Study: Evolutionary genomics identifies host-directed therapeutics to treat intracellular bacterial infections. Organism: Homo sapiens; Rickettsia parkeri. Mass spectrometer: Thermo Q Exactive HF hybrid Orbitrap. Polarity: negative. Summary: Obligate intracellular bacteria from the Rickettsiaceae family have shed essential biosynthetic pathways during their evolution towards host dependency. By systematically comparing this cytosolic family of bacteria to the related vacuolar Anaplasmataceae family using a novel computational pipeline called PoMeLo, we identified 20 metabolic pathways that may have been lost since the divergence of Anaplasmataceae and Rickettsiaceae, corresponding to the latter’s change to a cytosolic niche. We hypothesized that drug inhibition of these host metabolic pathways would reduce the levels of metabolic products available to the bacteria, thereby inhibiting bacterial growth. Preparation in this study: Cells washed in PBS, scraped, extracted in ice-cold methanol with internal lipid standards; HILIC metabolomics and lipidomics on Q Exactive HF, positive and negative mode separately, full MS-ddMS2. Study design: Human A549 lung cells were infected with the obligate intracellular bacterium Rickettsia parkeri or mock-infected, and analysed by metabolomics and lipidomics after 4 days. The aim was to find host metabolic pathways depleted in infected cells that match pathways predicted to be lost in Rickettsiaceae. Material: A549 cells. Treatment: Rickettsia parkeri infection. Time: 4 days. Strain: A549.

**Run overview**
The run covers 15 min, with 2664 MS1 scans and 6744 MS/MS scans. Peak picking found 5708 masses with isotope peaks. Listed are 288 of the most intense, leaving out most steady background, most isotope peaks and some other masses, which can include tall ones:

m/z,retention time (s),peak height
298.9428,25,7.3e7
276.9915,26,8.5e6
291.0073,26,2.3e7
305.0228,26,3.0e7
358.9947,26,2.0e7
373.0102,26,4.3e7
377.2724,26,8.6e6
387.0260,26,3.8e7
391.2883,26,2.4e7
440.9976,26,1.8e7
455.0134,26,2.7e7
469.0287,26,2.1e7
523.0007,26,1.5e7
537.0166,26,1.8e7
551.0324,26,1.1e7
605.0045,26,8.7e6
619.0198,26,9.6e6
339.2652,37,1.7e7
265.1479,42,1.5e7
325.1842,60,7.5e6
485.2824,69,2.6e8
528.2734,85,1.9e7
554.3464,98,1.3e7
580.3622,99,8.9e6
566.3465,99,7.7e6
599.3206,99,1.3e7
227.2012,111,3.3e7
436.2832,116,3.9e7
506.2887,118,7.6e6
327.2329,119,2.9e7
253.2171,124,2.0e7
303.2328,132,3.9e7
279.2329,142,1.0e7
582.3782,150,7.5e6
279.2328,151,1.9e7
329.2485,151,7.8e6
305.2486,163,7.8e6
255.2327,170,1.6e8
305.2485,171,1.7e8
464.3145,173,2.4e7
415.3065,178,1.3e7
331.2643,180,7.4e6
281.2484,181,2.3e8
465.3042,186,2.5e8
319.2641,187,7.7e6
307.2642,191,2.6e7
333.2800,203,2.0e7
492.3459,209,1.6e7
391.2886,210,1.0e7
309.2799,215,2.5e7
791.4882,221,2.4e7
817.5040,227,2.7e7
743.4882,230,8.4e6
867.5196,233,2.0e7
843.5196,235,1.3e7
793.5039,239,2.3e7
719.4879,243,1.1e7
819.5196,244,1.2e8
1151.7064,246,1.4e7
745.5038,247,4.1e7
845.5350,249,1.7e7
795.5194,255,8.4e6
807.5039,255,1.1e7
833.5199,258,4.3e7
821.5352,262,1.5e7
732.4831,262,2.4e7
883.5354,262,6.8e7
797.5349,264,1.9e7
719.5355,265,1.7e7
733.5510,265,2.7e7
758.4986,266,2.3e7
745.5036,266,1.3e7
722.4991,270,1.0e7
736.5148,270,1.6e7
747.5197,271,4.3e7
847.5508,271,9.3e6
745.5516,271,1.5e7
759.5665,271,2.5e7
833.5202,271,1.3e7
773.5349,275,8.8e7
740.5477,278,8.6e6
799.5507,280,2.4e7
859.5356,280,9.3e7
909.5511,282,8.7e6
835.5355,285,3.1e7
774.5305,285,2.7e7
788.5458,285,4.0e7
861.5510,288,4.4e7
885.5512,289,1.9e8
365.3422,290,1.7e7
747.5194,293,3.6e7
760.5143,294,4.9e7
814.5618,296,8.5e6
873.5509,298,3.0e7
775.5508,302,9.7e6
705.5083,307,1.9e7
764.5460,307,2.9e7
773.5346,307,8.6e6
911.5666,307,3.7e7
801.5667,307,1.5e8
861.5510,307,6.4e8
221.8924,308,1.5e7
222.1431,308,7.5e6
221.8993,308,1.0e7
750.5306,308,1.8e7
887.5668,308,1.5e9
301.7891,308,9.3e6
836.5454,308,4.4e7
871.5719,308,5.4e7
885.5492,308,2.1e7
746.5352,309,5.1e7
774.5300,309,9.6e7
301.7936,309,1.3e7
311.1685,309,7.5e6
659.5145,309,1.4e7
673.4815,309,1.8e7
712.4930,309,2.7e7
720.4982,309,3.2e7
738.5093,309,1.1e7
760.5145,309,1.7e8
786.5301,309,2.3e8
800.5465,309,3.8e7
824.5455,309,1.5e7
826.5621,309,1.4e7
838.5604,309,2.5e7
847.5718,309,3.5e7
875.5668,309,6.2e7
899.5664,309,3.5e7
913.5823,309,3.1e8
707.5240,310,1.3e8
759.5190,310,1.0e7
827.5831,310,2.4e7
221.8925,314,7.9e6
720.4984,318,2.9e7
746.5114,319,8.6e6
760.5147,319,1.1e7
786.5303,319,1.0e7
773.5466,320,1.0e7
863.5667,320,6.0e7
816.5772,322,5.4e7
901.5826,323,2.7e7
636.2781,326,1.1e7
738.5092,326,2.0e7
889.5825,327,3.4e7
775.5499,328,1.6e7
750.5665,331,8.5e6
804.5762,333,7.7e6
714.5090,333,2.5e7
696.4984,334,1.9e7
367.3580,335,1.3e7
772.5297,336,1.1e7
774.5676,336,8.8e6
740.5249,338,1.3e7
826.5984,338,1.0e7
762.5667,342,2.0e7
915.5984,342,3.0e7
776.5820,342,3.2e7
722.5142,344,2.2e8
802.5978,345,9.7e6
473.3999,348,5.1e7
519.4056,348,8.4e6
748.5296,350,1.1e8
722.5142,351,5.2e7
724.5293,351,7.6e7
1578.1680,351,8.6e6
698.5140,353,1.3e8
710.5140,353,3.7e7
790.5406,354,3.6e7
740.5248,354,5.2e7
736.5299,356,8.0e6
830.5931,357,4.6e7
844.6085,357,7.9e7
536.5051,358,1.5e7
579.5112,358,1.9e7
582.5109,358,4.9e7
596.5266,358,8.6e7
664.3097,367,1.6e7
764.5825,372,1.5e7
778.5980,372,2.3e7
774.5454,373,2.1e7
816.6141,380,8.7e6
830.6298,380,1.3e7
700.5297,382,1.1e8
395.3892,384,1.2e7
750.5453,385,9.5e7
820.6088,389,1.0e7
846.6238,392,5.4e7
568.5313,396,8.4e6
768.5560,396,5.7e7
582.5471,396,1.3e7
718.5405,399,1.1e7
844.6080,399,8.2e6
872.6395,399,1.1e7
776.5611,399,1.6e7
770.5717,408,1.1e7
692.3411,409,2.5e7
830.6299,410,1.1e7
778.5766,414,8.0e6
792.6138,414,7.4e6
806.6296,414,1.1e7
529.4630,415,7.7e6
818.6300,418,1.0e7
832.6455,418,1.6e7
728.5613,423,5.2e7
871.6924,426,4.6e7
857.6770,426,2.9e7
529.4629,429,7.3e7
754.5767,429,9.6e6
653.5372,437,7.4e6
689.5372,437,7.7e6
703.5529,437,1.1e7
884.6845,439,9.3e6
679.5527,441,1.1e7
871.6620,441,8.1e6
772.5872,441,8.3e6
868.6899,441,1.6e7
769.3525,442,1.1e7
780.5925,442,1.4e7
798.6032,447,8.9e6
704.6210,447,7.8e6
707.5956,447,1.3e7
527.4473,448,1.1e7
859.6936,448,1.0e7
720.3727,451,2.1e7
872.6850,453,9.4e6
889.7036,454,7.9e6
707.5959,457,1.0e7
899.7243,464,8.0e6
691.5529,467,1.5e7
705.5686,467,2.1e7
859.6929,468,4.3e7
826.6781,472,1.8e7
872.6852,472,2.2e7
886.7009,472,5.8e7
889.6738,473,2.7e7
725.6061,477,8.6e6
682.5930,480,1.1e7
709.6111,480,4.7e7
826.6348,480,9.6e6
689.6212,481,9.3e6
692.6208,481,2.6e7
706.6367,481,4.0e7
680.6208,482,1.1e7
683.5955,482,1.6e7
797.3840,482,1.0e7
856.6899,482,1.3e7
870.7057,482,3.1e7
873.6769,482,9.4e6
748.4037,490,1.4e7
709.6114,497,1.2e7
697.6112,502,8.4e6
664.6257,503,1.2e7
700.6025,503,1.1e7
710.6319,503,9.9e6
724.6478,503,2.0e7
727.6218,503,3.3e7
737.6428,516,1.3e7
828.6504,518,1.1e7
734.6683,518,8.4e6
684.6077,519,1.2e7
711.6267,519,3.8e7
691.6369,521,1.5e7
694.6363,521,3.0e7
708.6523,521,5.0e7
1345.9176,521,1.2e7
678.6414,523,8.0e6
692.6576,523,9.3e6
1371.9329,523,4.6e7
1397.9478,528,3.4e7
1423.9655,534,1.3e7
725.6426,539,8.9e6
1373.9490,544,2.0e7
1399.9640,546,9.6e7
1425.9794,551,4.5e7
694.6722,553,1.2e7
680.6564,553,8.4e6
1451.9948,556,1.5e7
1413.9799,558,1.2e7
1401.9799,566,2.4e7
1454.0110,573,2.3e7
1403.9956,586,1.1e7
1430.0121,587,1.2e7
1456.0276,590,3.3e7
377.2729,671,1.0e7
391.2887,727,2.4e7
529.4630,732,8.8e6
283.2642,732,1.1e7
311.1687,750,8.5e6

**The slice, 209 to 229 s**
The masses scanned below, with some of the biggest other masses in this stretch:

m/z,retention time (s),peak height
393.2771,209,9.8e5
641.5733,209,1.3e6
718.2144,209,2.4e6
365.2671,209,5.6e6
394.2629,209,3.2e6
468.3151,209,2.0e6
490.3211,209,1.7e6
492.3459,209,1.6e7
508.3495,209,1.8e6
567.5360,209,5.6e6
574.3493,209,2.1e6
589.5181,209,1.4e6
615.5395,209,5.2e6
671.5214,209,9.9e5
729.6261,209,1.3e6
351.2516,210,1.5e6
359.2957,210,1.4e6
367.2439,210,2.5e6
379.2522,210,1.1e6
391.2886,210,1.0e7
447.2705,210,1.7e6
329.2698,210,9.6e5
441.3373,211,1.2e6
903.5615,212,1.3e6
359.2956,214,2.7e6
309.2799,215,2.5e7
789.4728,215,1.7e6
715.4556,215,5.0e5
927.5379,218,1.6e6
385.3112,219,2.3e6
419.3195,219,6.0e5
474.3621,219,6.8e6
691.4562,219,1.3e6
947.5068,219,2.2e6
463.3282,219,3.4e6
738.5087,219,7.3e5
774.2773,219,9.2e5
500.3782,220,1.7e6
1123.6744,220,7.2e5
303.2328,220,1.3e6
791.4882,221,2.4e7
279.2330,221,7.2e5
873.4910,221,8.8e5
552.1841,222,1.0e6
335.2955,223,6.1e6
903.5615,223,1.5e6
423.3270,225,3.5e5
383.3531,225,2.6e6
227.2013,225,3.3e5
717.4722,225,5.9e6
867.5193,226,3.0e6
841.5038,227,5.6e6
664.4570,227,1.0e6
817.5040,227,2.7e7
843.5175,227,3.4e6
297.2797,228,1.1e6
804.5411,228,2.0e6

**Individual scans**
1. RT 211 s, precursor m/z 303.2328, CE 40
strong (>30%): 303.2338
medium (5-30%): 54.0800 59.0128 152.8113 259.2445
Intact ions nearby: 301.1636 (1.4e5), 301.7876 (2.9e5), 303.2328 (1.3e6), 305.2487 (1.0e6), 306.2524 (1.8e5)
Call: Ion formula C20H31O2-; adduct and structure open. This scan alone may not settle the call.

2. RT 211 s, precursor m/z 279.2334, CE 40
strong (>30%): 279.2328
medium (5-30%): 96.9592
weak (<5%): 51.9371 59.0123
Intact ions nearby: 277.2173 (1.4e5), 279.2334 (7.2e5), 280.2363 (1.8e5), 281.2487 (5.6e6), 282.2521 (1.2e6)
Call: Best ion formula, uncertain: C18H31O2-.

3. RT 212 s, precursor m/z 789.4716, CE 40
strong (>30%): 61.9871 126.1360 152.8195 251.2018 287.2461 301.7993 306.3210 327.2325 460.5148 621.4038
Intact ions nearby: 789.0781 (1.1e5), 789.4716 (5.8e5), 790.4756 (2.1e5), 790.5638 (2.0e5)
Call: Best ion formula, uncertain: C44H70O10P-. Some main peaks are unassigned, so the spectrum may be mixed.

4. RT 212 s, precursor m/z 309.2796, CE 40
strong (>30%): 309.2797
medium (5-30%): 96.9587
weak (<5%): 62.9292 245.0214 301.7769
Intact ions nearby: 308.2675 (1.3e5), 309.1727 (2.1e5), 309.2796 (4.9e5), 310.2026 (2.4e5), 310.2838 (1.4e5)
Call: Best ion formula, uncertain: C20H37O2-. This scan alone may not settle the call.

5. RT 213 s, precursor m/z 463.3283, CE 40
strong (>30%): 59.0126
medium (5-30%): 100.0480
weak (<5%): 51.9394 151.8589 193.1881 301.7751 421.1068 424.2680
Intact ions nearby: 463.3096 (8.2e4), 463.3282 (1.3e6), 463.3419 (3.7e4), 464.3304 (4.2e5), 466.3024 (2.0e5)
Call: Best ion formula, uncertain: C24H47O8-. This scan alone may not settle the call.

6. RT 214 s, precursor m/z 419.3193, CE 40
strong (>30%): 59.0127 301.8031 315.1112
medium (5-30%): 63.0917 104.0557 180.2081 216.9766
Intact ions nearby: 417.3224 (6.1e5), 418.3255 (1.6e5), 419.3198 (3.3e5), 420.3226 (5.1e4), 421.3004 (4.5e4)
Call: Best ion formula, uncertain: C23H45O6-. What was isolated is the M+2 isotope of that ion.

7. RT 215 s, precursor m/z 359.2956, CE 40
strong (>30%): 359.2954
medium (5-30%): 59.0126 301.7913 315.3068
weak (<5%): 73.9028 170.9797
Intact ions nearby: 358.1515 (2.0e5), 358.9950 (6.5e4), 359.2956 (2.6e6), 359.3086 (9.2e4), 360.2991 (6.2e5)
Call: Best ion formula, uncertain: C24H39O2-.

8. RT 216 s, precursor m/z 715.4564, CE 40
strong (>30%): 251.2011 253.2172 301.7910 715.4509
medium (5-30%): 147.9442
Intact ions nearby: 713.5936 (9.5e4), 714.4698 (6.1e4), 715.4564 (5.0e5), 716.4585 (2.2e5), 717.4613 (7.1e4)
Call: Likely formula C38H69O10P ([M-H]-, ion C38H68O10P-). Estimated probability 0.72. Class: Glycerophospholipids.
Fragment ions:
251.2011 C16H27O2-
253.2172 C16H29O2-
715.4509 C38H68O10P- (precursor)

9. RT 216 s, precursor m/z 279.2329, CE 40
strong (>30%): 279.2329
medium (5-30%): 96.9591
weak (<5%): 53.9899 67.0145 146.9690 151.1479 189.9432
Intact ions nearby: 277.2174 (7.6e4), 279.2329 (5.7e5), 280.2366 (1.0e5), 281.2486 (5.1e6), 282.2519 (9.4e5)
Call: Best ion formula, uncertain: C18H31O2-. This scan alone may not settle the call.

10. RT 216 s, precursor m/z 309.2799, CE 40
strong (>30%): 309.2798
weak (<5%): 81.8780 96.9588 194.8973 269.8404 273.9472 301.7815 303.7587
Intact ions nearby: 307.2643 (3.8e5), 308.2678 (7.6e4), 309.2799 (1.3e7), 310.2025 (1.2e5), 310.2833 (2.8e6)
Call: Best ion formula, uncertain: C20H37O2-.

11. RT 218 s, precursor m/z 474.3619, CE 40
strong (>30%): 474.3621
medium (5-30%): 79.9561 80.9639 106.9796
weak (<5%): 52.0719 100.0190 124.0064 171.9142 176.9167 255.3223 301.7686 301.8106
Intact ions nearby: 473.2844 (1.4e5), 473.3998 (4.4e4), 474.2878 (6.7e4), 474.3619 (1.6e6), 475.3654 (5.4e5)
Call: Best ion formula, uncertain: C26H52NO4S-.

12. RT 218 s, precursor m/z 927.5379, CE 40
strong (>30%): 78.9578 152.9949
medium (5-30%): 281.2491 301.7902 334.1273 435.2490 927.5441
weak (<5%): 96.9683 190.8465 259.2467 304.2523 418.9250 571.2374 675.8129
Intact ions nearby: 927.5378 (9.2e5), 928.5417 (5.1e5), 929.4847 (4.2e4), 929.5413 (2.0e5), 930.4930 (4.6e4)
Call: [M-H]- of C45H86O15P2; a weak lead is CCCCCCCCC=CCCCCCCCC(=O)OCC(O)COP(=O)(O)OCC(O)COP(=O)(O)OCC(O)COC(=O)CCCCCCCC=CCCCCCCCC or something close to it. Estimated probability 0.53.
Fragment ions:
152.9949 C3H6O5P-
281.2491 C18H33O2-
927.5441 C45H85O15P2- (precursor)

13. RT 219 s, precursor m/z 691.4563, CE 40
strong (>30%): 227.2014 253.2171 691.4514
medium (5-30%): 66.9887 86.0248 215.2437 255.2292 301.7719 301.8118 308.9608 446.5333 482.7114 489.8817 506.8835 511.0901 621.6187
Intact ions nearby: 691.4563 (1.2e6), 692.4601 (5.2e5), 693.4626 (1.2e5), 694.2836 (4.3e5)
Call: Likely formula C36H69O10P ([M-H]-, ion C36H68O10P-). Estimated probability 0.84. Class: Glycerophospholipids. This scan alone may not settle the call.
Fragment ions:
227.2014 C14H27O2-
253.2171 C16H29O2-
691.4514 C36H68O10P- (precursor)

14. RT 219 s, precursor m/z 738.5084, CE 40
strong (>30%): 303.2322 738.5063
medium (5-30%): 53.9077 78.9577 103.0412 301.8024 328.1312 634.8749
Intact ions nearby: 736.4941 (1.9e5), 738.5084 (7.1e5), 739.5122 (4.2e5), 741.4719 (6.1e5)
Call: Likely formula C41H74NO8P ([M-H]-, ion C41H73NO8P-). Estimated probability 0.72. Class: Glycerophospholipids.
Ranked candidates for C41H74NO8P [M-H]-:
CCCCCC=CCC=CCC=CCC=CCCCC(=O)OCC(O)COP(=O)(O)OCCNC(=O)CCCCCCCCCCCCCCC, p=0.13
not listed, p=0.87
Fragment ions:
303.2322 C20H31O2-
328.1312 C15H23NO5P-
738.5063 C41H73NO8P- (precursor)

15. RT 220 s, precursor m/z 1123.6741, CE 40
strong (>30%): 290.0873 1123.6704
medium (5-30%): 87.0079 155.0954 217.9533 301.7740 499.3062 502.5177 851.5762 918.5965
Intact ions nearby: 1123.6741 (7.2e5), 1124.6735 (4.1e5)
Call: Best ion formula, uncertain: C55H99N2O21-. This scan alone may not settle the call. Estimated probability 0.70.
Ranked candidates for C55H100N2O21 [M-H]-:
GM3 d18:1/14:0, CCCCCCCCCCCCCC=CC(O)C(COC1OC(CO)C(OC2OC(CO)C(O)C(OC3(C(=O)O)CC(O)C(NC(C)=O)C(C(O)C(O)CO)O3)C2O)C(O)C1O)NC(=O)CCCCCCCCCCCCC, p=0.24
GM3 d20:1/12:0, CCCCCCCCCCCCCCCC=CC(O)C(COC1OC(CO)C(OC2OC(CO)C(O)C(OC3(C(=O)O)CC(O)C(NC(C)=O)C(C(O)C(O)CO)O3)C2O)C(O)C1O)NC(=O)CCCCCCCCCCC, p=0.10
GM3 d18:0/14:1, CCCCC=CCCCCCCCC(=O)NC(COC1OC(CO)C(OC2OC(CO)C(O)C(OC3(C(=O)O)CC(O)C(NC(C)=O)C(C(O)C(O)CO)O3)C2O)C(O)C1O)C(O)CCCCCCCCCCCCCCC, p=0.05
not listed, p=0.61
Fragment ions:
87.0079 C3H3O3-
290.0873 C11H16NO8-
499.3062 C30H43O6-
851.5762 C47H81NO12-•
918.5965 C44H88NO18-
1123.6704 C55H99N2O21- (precursor)

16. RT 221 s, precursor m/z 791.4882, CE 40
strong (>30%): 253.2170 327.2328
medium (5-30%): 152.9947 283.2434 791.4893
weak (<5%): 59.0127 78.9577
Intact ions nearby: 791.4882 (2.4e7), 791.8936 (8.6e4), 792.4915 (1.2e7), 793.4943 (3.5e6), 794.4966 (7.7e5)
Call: Level 3: PG 16:1_22:6 | C44H73O10P | [M-H]-.
Fragment ions:
152.9947 C3H6O5P-
253.2170 C16H29O2-
283.2434 C21H31-
327.2328 C22H31O2-
791.4893 C44H72O10P- (precursor)

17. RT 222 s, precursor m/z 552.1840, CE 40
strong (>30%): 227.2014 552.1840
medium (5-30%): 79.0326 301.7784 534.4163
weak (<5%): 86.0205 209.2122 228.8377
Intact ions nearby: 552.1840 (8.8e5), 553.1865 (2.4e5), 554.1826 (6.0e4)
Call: Ranked ion formulas (unconfirmed): C24H30N3O12-, score 0.21. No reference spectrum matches.

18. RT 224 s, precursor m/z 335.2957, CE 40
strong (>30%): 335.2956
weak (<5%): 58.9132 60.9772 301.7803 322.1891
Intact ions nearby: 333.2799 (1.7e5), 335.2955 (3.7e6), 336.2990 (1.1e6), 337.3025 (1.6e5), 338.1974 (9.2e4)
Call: Best ion formula, uncertain: C22H39O2-.

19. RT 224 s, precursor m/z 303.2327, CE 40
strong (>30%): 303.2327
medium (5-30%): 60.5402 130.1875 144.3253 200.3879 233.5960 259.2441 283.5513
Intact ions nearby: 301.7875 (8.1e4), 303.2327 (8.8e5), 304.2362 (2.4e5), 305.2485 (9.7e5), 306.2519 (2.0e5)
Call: Ion formula C20H31O2-; adduct and structure open. This scan alone may not settle the call.

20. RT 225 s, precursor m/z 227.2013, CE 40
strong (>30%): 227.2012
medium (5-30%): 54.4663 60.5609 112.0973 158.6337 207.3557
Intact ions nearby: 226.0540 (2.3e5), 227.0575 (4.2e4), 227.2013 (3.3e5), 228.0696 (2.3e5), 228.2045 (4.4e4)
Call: Best ion formula, uncertain: C14H27O2-. Possibly formed in the source.

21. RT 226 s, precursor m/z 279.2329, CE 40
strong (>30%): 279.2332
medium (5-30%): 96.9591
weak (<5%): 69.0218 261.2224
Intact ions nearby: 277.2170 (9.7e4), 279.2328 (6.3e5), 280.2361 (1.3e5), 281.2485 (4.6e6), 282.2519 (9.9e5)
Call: Best ion formula, uncertain: C18H31O2-. Possibly formed in the source.

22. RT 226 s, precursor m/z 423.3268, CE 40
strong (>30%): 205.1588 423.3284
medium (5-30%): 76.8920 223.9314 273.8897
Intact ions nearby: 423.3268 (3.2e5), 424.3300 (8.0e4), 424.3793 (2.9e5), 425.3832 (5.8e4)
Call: Likely formula C29H44O2 ([M-H]-, ion C29H43O2-). Estimated probability 0.77. Class: Benzene and substituted derivatives.
Ranked candidates for C29H44O2 [M-H]-:
Antioxidant 702, CC(C)(C)c1cc(Cc2cc(C(C)(C)C)c(O)c(C(C)(C)C)c2)cc(C(C)(C)C)c1O, p=0.27
not listed, p=0.73
Fragment ions:
205.1588 C14H21O-
423.3284 C29H43O2- (precursor)

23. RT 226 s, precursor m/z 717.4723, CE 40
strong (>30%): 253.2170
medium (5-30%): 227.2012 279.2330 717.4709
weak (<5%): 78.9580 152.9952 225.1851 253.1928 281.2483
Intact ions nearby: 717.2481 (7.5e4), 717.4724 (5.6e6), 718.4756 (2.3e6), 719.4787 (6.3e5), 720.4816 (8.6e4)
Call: The fragments point to phosphatidylglycerol (or its isomer BMP): PG 16:1_16:1, C38H71O10P, [M-H]-. Chain lengths come from the fragments; sn-positions and double-bond positions are open.
Fragment ions:
225.1851 C14H25O2-
227.2012 C14H27O2-
253.2170 C16H29O2-
279.2330 C18H31O2-
281.2483 C18H33O2-
717.4709 C38H70O10P- (precursor)

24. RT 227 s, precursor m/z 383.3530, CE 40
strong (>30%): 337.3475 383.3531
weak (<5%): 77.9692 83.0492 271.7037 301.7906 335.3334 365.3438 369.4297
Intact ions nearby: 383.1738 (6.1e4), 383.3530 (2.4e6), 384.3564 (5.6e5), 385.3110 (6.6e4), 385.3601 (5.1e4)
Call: Ion formula C24H47O3-; adduct and structure open. Estimated probability 0.96. Class: Fatty Acyls. This scan alone may not settle the call.
Fragment ions:
83.0492 C5H7O-
337.3475 C23H45O-
383.3531 C24H47O3- (precursor)

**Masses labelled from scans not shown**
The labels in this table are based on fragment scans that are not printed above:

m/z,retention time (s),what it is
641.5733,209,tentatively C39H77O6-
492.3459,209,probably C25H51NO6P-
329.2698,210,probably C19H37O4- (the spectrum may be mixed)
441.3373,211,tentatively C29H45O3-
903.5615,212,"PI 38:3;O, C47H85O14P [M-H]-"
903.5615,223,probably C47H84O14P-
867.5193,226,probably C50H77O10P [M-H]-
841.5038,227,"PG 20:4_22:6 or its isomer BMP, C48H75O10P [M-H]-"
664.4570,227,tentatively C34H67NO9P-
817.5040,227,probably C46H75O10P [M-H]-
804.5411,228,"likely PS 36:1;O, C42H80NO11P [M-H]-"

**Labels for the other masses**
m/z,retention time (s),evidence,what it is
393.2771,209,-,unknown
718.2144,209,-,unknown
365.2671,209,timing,probably [M-H+CH3COONa]- of the molecule that gives 329.2698 (C18H36O2)
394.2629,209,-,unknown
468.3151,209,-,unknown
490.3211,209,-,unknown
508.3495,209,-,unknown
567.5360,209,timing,probably [2M-H]- of the molecule that gives 329.2698 (C18H36O2)
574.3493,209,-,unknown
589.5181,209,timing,probably [2M+Na-2H]- of the molecule that gives 329.2698 (C18H36O2)
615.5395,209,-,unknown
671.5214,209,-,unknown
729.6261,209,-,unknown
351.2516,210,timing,probably [M-H+HCOONa]- of the molecule that gives 329.2698 (C18H36O2)
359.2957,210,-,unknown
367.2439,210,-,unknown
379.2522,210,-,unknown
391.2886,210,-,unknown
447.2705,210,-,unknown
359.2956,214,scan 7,tentatively C24H39O2-
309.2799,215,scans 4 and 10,tentatively C20H37O2-
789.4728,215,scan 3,tentatively C44H70O10P- (the spectrum may be mixed)
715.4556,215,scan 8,probably C38H69O10P [M-H]-
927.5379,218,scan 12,"tentatively CCCCCCCCC=CCCCCCCCC(=O)OCC(O)COP(=O)(O)OCC(O)COP(=O)(O)OCC(O)COC(=O)CCCCCCCC=CCCCCCCCC or an isomer, C45H86O15P2 [M-H]-"
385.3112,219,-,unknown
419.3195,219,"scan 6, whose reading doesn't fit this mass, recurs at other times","unknown (perhaps background, or a peak's tail)"
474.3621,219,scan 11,tentatively C26H52NO4S-
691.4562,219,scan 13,probably C36H69O10P [M-H]-
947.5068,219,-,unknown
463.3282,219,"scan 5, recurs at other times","tentatively C24H47O8- (perhaps background, or a peak's tail)"
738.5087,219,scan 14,probably C41H74NO8P [M-H]-
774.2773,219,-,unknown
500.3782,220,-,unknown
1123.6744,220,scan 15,tentatively C55H99N2O21-
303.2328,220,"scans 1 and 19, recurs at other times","probably C20H31O2- (perhaps background, or a peak's tail)"
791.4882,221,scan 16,"PG 16:1_22:6 or its isomer BMP, C44H73O10P [M-H]-"
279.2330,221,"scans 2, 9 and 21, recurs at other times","tentatively C18H31O2- (perhaps background, or a peak's tail)"
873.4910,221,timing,probably [M-H+CH3COONa]- of the molecule that gives 791.4882 (PG 16:1_22:6 or its isomer BMP)
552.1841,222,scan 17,unknown
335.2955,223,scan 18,tentatively C22H39O2-
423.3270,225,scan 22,probably C29H44O2 [M-H]-
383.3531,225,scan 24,probably C24H47O3-
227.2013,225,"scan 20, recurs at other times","tentatively C14H27O2- (perhaps background, or a peak's tail)"
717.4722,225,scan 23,"PG 16:1_16:1 or its isomer BMP, C38H71O10P [M-H]-"
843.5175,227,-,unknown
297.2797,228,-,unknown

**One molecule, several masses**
- At 210 s, 5 masses probably come from one molecule, C18H36O2: 329.2698 [M+HCOO]-, 351.2516 [M-H+HCOONa]-, 365.2671 [M-H+CH3COONa]-, 567.5360 [2M-H]- and 589.5181 [2M+Na-2H]-.
- At 221 s, 2 masses probably come from one molecule, PG 16:1_22:6 or its isomer BMP (C44H73O10P): 791.4882 [M-H]- and 873.4910 [M-H+CH3COONa]-.